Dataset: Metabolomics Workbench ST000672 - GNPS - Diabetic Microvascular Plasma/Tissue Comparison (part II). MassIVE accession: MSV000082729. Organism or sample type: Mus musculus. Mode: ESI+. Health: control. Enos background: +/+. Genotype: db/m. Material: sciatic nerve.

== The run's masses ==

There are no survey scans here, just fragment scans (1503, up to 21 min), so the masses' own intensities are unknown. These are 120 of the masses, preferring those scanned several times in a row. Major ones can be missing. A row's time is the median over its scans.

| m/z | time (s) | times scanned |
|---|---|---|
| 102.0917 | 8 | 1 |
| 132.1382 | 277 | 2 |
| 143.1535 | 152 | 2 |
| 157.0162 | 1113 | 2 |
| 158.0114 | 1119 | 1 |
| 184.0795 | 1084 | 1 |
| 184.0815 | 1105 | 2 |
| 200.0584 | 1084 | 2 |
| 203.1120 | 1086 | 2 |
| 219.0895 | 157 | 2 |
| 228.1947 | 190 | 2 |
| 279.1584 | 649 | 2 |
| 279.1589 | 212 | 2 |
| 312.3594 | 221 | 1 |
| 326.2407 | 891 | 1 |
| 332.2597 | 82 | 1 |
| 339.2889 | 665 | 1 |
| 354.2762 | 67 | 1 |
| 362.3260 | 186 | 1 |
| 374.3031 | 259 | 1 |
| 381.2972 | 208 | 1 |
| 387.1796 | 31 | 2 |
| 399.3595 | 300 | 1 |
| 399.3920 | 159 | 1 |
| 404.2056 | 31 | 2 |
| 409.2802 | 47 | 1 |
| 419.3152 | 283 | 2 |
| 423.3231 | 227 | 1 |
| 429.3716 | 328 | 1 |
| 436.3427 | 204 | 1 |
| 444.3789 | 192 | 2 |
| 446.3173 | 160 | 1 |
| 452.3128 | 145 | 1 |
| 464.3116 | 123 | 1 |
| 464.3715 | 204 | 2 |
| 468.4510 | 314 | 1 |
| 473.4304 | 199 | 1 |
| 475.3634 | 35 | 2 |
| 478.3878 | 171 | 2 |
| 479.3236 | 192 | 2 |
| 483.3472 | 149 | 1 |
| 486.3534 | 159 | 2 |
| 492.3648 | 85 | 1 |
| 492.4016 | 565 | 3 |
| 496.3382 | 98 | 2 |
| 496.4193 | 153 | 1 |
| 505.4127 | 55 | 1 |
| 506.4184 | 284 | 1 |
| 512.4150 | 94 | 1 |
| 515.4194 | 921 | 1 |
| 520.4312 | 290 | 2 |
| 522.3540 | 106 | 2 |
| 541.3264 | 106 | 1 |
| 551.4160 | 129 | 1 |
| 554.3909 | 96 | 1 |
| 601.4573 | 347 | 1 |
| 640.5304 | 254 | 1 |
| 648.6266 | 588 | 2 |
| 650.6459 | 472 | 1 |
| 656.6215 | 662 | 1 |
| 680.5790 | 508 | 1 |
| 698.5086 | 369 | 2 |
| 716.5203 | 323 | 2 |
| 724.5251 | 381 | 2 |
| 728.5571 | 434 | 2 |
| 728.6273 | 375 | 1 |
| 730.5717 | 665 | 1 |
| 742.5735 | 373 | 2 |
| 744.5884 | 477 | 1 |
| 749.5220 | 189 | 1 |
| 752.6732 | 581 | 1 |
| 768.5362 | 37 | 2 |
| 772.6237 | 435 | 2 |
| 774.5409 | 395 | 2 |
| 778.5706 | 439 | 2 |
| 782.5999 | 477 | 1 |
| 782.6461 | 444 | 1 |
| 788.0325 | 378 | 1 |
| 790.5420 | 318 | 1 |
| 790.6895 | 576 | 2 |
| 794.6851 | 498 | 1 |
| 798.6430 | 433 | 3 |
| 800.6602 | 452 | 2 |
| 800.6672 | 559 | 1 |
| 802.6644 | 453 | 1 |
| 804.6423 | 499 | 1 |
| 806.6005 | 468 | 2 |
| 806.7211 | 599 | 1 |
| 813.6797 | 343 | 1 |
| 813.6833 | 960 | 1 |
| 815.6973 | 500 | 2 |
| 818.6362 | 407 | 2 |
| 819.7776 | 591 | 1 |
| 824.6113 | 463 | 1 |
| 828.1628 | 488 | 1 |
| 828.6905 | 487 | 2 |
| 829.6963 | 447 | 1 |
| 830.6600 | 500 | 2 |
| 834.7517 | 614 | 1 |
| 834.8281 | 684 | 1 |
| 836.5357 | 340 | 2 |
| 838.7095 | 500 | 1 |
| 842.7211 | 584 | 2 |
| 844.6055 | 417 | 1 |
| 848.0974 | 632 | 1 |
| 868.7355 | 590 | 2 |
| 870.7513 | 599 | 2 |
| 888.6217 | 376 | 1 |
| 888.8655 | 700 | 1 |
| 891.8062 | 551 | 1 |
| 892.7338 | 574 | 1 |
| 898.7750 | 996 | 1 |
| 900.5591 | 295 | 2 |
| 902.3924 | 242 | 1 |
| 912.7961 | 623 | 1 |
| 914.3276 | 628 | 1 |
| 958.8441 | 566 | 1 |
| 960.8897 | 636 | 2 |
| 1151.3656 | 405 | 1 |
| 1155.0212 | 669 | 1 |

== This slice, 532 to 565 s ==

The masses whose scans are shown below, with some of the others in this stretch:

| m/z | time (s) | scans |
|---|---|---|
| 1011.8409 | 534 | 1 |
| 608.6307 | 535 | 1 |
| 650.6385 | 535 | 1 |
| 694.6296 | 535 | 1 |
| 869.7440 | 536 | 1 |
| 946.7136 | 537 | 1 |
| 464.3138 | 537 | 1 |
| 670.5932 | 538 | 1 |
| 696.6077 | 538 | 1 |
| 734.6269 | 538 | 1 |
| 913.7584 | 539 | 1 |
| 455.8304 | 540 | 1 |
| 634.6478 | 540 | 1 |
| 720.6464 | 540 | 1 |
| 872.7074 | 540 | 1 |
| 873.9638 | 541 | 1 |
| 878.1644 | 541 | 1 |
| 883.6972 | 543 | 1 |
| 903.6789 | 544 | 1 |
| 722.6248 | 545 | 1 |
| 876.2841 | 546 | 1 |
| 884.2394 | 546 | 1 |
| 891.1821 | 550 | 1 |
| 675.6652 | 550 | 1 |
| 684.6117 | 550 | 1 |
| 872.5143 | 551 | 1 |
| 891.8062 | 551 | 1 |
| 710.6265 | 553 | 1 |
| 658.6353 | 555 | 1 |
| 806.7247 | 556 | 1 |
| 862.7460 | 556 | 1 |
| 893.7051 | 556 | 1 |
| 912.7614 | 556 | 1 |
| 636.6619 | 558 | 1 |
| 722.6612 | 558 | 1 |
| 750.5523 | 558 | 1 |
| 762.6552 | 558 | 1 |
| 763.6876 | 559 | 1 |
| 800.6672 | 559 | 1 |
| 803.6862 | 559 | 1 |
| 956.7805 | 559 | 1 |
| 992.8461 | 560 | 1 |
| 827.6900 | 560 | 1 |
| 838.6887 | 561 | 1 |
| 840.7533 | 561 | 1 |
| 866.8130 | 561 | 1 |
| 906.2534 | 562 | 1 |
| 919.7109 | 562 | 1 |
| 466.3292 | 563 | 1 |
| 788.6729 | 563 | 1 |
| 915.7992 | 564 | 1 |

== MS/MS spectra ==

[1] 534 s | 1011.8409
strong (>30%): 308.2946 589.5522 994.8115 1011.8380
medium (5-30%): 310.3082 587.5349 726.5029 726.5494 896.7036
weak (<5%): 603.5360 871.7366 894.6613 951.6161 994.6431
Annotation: Likely formula C59H112NO8P ([M+NH4]+, ion C59H116N2O8P+).
Annotated peaks:
  308.2946: C20H38NO+
  1011.8380: precursor
Candidates for C59H112NO8P [M+NH4]+, with the chance of each:
  CCCCCC=CCC=CCCCCCCCC(=O)OC(COCCCCCCCCCCCCCCCCCC)COP(=O)(O)OCCNC(=O)CCCCCCCC=CCCCCCCCC (27%)
  none of these (73%)

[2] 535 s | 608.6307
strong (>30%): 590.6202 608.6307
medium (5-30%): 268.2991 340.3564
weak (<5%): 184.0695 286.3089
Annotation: Likely formula C40H81NO2 ([M+H]+, ion C40H82NO2+).
Annotated peaks:
  268.2991: C18H38N+
  286.3089: C18H40NO+
  340.3564: C22H46NO+
  590.6202: C40H80NO+ loss of H2O
  608.6307: precursor

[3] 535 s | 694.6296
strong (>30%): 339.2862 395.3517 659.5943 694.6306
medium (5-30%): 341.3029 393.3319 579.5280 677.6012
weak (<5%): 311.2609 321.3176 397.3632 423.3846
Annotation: Fragments are those of a diacylglycerol. Mass fits DG 18:1_22:1, C43H80O5, as [M+NH4]+.
Annotated peaks:
  341.3029: C21H41O3+
  395.3517: C25H47O3+
  423.3846: C27H51O3+
  659.5943: C43H79O4+ loss of H2O + NH3
  694.6306: precursor

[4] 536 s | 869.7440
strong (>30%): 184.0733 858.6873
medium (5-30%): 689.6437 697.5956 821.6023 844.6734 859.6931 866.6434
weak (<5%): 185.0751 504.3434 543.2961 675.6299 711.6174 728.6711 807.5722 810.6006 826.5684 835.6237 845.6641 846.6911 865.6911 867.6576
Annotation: [M+H]+ of SM 46:2;O2, C51H101N2O6P (rule-based lipid annotation).
Annotated peaks:
  184.0733: C5H15NO4P+

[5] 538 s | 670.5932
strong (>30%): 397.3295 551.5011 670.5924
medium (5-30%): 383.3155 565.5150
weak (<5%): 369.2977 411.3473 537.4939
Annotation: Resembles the [M+NH4]+ spectrum of TG 39:0 (m/z 698.6293); the precursor differs by -C2H4. Formula C40H76O6, [M+NH4]+. Likely change: C2H4 fewer (chain two carbons shorter). The scaffold is a hypothesis.
Annotated peaks:
  369.2977: C22H41O4+
  383.3155: C23H43O4+
  397.3295: C24H45O4+
  411.3473: C25H47O4+
  551.5011: C35H67O4+ loss of C5H13NO2
  670.5924: precursor

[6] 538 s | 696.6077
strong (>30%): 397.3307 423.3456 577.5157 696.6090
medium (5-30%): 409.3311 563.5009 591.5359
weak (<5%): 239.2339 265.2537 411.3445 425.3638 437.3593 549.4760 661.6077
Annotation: [M+NH4]+ of TG 39:1, C42H78O6 (rule-based lipid annotation). Sum composition; the individual chains are not resolved.
Annotated peaks:
  397.3307: C24H45O4+
  409.3311: C25H45O4+
  411.3445: C25H47O4+
  423.3456: C26H47O4+
  425.3638: C26H49O4+
  563.5009: C36H67O4+ loss of C6H15NO2
  577.5157: C37H69O4+ loss of C5H13NO2
  591.5359: C38H71O4+ loss of C4H11NO2
  696.6090: precursor

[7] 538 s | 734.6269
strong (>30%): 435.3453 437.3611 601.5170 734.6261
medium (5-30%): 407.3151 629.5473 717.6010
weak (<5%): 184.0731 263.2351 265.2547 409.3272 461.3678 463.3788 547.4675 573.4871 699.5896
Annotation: triacylglycerol; TG 42:3; C45H80O6; [M+NH4]+.
Annotated peaks:
  263.2351: C18H31O+
  407.3151: C25H43O4+
  435.3453: C27H47O4+
  437.3611: C27H49O4+
  463.3788: C29H51O4+
  573.4871: C37H65O4+ loss of C8H19NO2
  601.5170: C39H69O4+ loss of C6H15NO2
  629.5473: C41H73O4+ loss of C4H11NO2
  717.6010: C45H81O6+ loss of NH3
  734.6261: precursor

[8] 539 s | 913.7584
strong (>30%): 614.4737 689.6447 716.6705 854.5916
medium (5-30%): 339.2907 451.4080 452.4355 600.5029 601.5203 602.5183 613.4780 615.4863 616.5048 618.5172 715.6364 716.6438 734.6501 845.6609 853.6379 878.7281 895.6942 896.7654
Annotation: Ion formula probably C57H102NO7+. The selected precursor is its M+1 isotope peak.

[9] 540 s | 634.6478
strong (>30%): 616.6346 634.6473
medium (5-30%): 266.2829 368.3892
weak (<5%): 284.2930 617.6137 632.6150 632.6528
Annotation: The ion is C42H84NO2+.
Annotated peaks:
  266.2829: C18H36N+
  284.2930: C18H38NO+
  368.3892: C24H50NO+
  634.6473: precursor

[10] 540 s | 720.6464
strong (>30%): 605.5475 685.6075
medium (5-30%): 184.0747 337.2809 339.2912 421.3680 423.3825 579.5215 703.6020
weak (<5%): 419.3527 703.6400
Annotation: Ion formula probably C45H86NO5+.
Annotated peaks:
  184.0747: C12H10NO+
  339.2912: C21H39O3+
  421.3680: C27H49O3+
  423.3825: C27H51O3+
  605.5475: C39H73O4+ loss of C6H13NO

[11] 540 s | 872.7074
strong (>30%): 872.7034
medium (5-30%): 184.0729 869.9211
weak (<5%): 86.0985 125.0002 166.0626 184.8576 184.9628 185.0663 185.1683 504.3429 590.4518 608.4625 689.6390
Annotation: Level 3: PC 42:1 | C50H98NO8P | [M+H]+.
Annotated peaks:
  125.0002: C2H6O4P+
  184.0729: C5H15NO4P+
  608.4625: C32H67NO7P+
  872.7034: precursor

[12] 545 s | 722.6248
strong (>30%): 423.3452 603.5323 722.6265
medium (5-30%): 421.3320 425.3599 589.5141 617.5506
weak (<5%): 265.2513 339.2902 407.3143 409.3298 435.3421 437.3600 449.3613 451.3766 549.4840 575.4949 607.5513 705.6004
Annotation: triacylglycerol; TG 41:2; C44H80O6; [M+NH4]+.
Annotated peaks:
  409.3298: C25H45O4+
  421.3320: C26H45O4+
  423.3452: C26H47O4+
  425.3599: C26H49O4+
  449.3613: C28H49O4+
  549.4840: C35H65O4+ loss of C9H19NO2
  603.5323: C39H71O4+ loss of C5H13NO2
  617.5506: C40H73O4+ loss of C4H11NO2
  722.6265: precursor

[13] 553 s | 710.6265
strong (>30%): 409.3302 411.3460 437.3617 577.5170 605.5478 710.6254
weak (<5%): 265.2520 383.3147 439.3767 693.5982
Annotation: [M+NH4]+ of TG 40:1, C43H80O6 (rule-based lipid annotation).
Annotated peaks:
  265.2520: C18H33O+
  409.3302: C25H45O4+
  411.3460: C25H47O4+
  437.3617: C27H49O4+
  577.5170: C37H69O4+ loss of C6H15NO2
  605.5478: C39H73O4+ loss of C4H11NO2
  710.6254: precursor

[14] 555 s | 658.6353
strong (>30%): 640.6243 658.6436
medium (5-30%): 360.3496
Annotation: Reads as inorganic or metal-containing ion.

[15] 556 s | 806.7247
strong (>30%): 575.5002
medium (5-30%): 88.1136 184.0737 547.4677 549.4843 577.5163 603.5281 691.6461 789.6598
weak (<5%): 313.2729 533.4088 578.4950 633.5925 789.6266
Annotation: The ion is C50H96NO6+.
Annotated peaks:
  549.4843: C35H65O4+
  575.5002: C37H67O4+
  577.5163: C37H69O4+

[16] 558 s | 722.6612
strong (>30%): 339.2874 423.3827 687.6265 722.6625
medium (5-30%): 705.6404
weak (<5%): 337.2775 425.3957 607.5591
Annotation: Lipid: DG 18:1_24:1 (C45H84O5, [M+NH4]+).
Annotated peaks:
  339.2874: C21H39O3+
  423.3827: C27H51O3+
  687.6265: C45H83O4+ loss of H2O + NH3
  705.6404: C45H85O5+ loss of NH3
  722.6625: precursor

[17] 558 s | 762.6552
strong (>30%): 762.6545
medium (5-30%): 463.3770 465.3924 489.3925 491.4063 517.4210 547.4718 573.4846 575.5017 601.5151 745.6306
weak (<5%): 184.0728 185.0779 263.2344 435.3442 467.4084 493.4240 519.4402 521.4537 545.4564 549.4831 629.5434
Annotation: [M+NH4]+ of TG 44:3, C47H84O6 (rule-based lipid annotation).
Annotated peaks:
  435.3442: C27H47O4+
  463.3770: C29H51O4+
  465.3924: C29H53O4+
  467.4084: C29H55O4+
  489.3925: C31H53O4+
  491.4063: C31H55O4+
  493.4240: C31H57O4+
  519.4402: C33H59O4+
  521.4537: C33H61O4+
  545.4564: C35H61O4+
  547.4718: C35H63O4+
  573.4846: C37H65O4+ loss of C10H23NO2
  575.5017: C37H67O4+ loss of C10H21NO2
  601.5151: C39H69O4+ loss of C8H19NO2
  745.6306: C47H85O6+ loss of NH3
  762.6545: precursor

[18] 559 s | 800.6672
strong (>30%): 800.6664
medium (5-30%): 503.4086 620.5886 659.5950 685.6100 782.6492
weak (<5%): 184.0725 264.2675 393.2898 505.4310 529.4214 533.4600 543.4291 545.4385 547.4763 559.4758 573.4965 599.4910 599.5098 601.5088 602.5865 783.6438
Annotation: Neutral losses: NH3 to 783.6438. No formula scored well. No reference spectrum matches.

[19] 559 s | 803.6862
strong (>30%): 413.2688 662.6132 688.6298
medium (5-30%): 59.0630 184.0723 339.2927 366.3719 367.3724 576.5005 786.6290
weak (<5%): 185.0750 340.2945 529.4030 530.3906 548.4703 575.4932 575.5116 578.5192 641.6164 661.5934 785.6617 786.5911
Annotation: The ion is C49H91N2O6+. Another ion of the same compound would help confirm this.
Annotated peaks:
  366.3719: C24H48NO+
  413.2688: C26H37O4+
  576.5005: C36H66NO4+

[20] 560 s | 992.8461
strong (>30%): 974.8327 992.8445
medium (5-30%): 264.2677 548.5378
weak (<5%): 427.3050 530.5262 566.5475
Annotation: Likely formula C60H113NO9 ([M+H]+, ion C60H114NO9+).
Annotated peaks:
  264.2677: C18H34N+
  548.5378: C36H70NO2+
  974.8327: C60H112NO8+ loss of H2O
  992.8445: precursor
Candidates for C60H113NO9 [M+H]+, with the chance of each:
  CCCCCCCCC=CCCCCCCCC(=O)OCC1OC(OCC(NC(=O)CCCCCCCCCCCCCCCCC)C(O)C=CCCCCCCCCCCCCC)C(O)C(O)C1O (in silico) (9%)
  CCCCCCC=CCCCCCCCCCC(=O)OC1C(OCC(NC(=O)CCCCCCCCCCCCCCCCC)C(O)C=CCCCCCCCCCCCCC)OC(CO)C(O)C1O (in silico) (6%)
  none of these (85%)

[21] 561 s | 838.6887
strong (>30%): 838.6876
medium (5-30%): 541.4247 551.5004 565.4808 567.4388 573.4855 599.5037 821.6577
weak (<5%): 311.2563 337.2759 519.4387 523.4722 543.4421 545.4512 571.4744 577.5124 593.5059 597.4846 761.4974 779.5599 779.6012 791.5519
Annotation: The ion is C53H92NO6+.
Annotated peaks:
  311.2563: C19H35O3+
  519.4387: C33H59O4+
  523.4722: C33H63O4+
  541.4247: C35H57O4+
  543.4421: C35H59O4+
  551.5004: C35H67O4+
  565.4808: C35H65O5+
  567.4388: C37H59O4+
  571.4744: C37H63O4+
  573.4855: C37H65O4+
  597.4846: C39H65O4+
  599.5037: C39H67O4+
  838.6876: precursor

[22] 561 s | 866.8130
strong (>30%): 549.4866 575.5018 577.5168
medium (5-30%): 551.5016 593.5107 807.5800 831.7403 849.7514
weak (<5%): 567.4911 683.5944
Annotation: Ion formula probably C54H108NO6+. Some main peaks are unassigned, so the spectrum may be mixed.

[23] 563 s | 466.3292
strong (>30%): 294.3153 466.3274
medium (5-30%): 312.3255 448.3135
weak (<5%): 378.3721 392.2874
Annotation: Likely formula C23H48NO6P ([M+H]+, ion C23H49NO6P+). Class: Glycerophospholipids.
Annotated peaks:
  294.3153: C20H40N+ loss of C3H9O6P
  312.3255: C20H42NO+ loss of C3H7O5P
  466.3274: precursor

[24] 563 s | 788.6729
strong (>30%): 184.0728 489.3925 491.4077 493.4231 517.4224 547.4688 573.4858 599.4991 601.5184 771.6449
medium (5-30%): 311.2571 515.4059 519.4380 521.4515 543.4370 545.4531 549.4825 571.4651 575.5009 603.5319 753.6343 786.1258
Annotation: [M+NH4]+ of TG 46:4, C49H86O6 (rule-based lipid annotation). Only the total of carbons and double bonds is known.
Annotated peaks:
  311.2571: C19H35O3+
  489.3925: C31H53O4+
  491.4077: C31H55O4+
  493.4231: C31H57O4+
  515.4059: C33H55O4+
  517.4224: C33H57O4+
  519.4380: C33H59O4+
  543.4370: C35H59O4+
  545.4531: C35H61O4+
  547.4688: C35H63O4+
  573.4858: C37H65O4+
  575.5009: C37H67O4+
  601.5184: C39H69O4+ loss of C10H21NO2
  603.5319: C39H71O4+ loss of C10H19NO2
  753.6343: C49H85O5+ loss of H2O + NH3
  771.6449: C49H87O6+ loss of NH3

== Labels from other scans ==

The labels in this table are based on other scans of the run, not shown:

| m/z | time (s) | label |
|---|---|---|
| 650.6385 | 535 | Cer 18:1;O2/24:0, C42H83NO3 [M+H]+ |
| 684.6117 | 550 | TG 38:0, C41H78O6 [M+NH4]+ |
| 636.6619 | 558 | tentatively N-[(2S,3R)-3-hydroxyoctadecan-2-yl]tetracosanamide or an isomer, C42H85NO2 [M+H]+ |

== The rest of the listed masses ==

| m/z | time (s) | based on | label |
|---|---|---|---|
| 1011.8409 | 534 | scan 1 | probably C59H112NO8P [M+NH4]+ |
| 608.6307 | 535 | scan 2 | probably C40H81NO2 [M+H]+ |
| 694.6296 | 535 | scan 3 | DG 18:1_22:1, C43H80O5 [M+NH4]+ |
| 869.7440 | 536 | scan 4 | SM 46:2;O2, C51H101N2O6P [M+H]+ |
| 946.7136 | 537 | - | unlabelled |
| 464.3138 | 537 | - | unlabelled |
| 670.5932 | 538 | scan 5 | probably C40H76O6 [M+NH4]+ |
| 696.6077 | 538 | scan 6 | TG 39:1, C42H78O6 [M+NH4]+ |
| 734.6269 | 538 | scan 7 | TG 42:3, C45H80O6 [M+NH4]+ |
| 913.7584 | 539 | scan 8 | perhaps an isotope peak of C57H102NO7+ |
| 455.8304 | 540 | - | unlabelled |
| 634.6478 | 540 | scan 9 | C42H84NO2+ |
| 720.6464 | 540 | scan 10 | tentatively C45H86NO5+ |
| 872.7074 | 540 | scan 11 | PC 42:1, C50H98NO8P [M+H]+ |
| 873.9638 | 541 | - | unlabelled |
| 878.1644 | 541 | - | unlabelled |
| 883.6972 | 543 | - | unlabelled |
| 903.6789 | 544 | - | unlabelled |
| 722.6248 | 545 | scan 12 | TG 41:2, C44H80O6 [M+NH4]+ |
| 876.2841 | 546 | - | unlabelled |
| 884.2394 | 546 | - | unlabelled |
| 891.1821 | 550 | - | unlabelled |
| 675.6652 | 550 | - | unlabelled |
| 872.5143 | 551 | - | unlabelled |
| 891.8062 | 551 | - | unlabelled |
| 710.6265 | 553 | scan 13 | TG 40:1, C43H80O6 [M+NH4]+ |
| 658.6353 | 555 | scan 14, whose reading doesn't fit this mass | unlabelled |
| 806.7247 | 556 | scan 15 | C50H96NO6+ |
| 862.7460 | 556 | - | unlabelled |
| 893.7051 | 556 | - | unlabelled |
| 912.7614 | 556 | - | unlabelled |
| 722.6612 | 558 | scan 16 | DG 18:1_24:1, C45H84O5 [M+NH4]+ |
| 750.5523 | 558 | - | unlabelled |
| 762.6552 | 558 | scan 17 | TG 44:3, C47H84O6 [M+NH4]+ |
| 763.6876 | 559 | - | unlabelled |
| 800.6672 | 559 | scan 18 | unlabelled |
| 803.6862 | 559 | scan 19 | probably C49H91N2O6+ |
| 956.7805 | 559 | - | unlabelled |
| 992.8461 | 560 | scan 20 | probably C60H113NO9 [M+H]+ |
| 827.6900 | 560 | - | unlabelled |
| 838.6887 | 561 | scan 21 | C53H92NO6+ |
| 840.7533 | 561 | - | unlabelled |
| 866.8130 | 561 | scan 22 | tentatively C54H108NO6+ (the spectrum may be mixed) |
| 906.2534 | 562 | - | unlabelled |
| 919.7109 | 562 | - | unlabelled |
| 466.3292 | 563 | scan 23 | probably C23H48NO6P [M+H]+ |
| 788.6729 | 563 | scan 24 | TG 46:4, C49H86O6 [M+NH4]+ |
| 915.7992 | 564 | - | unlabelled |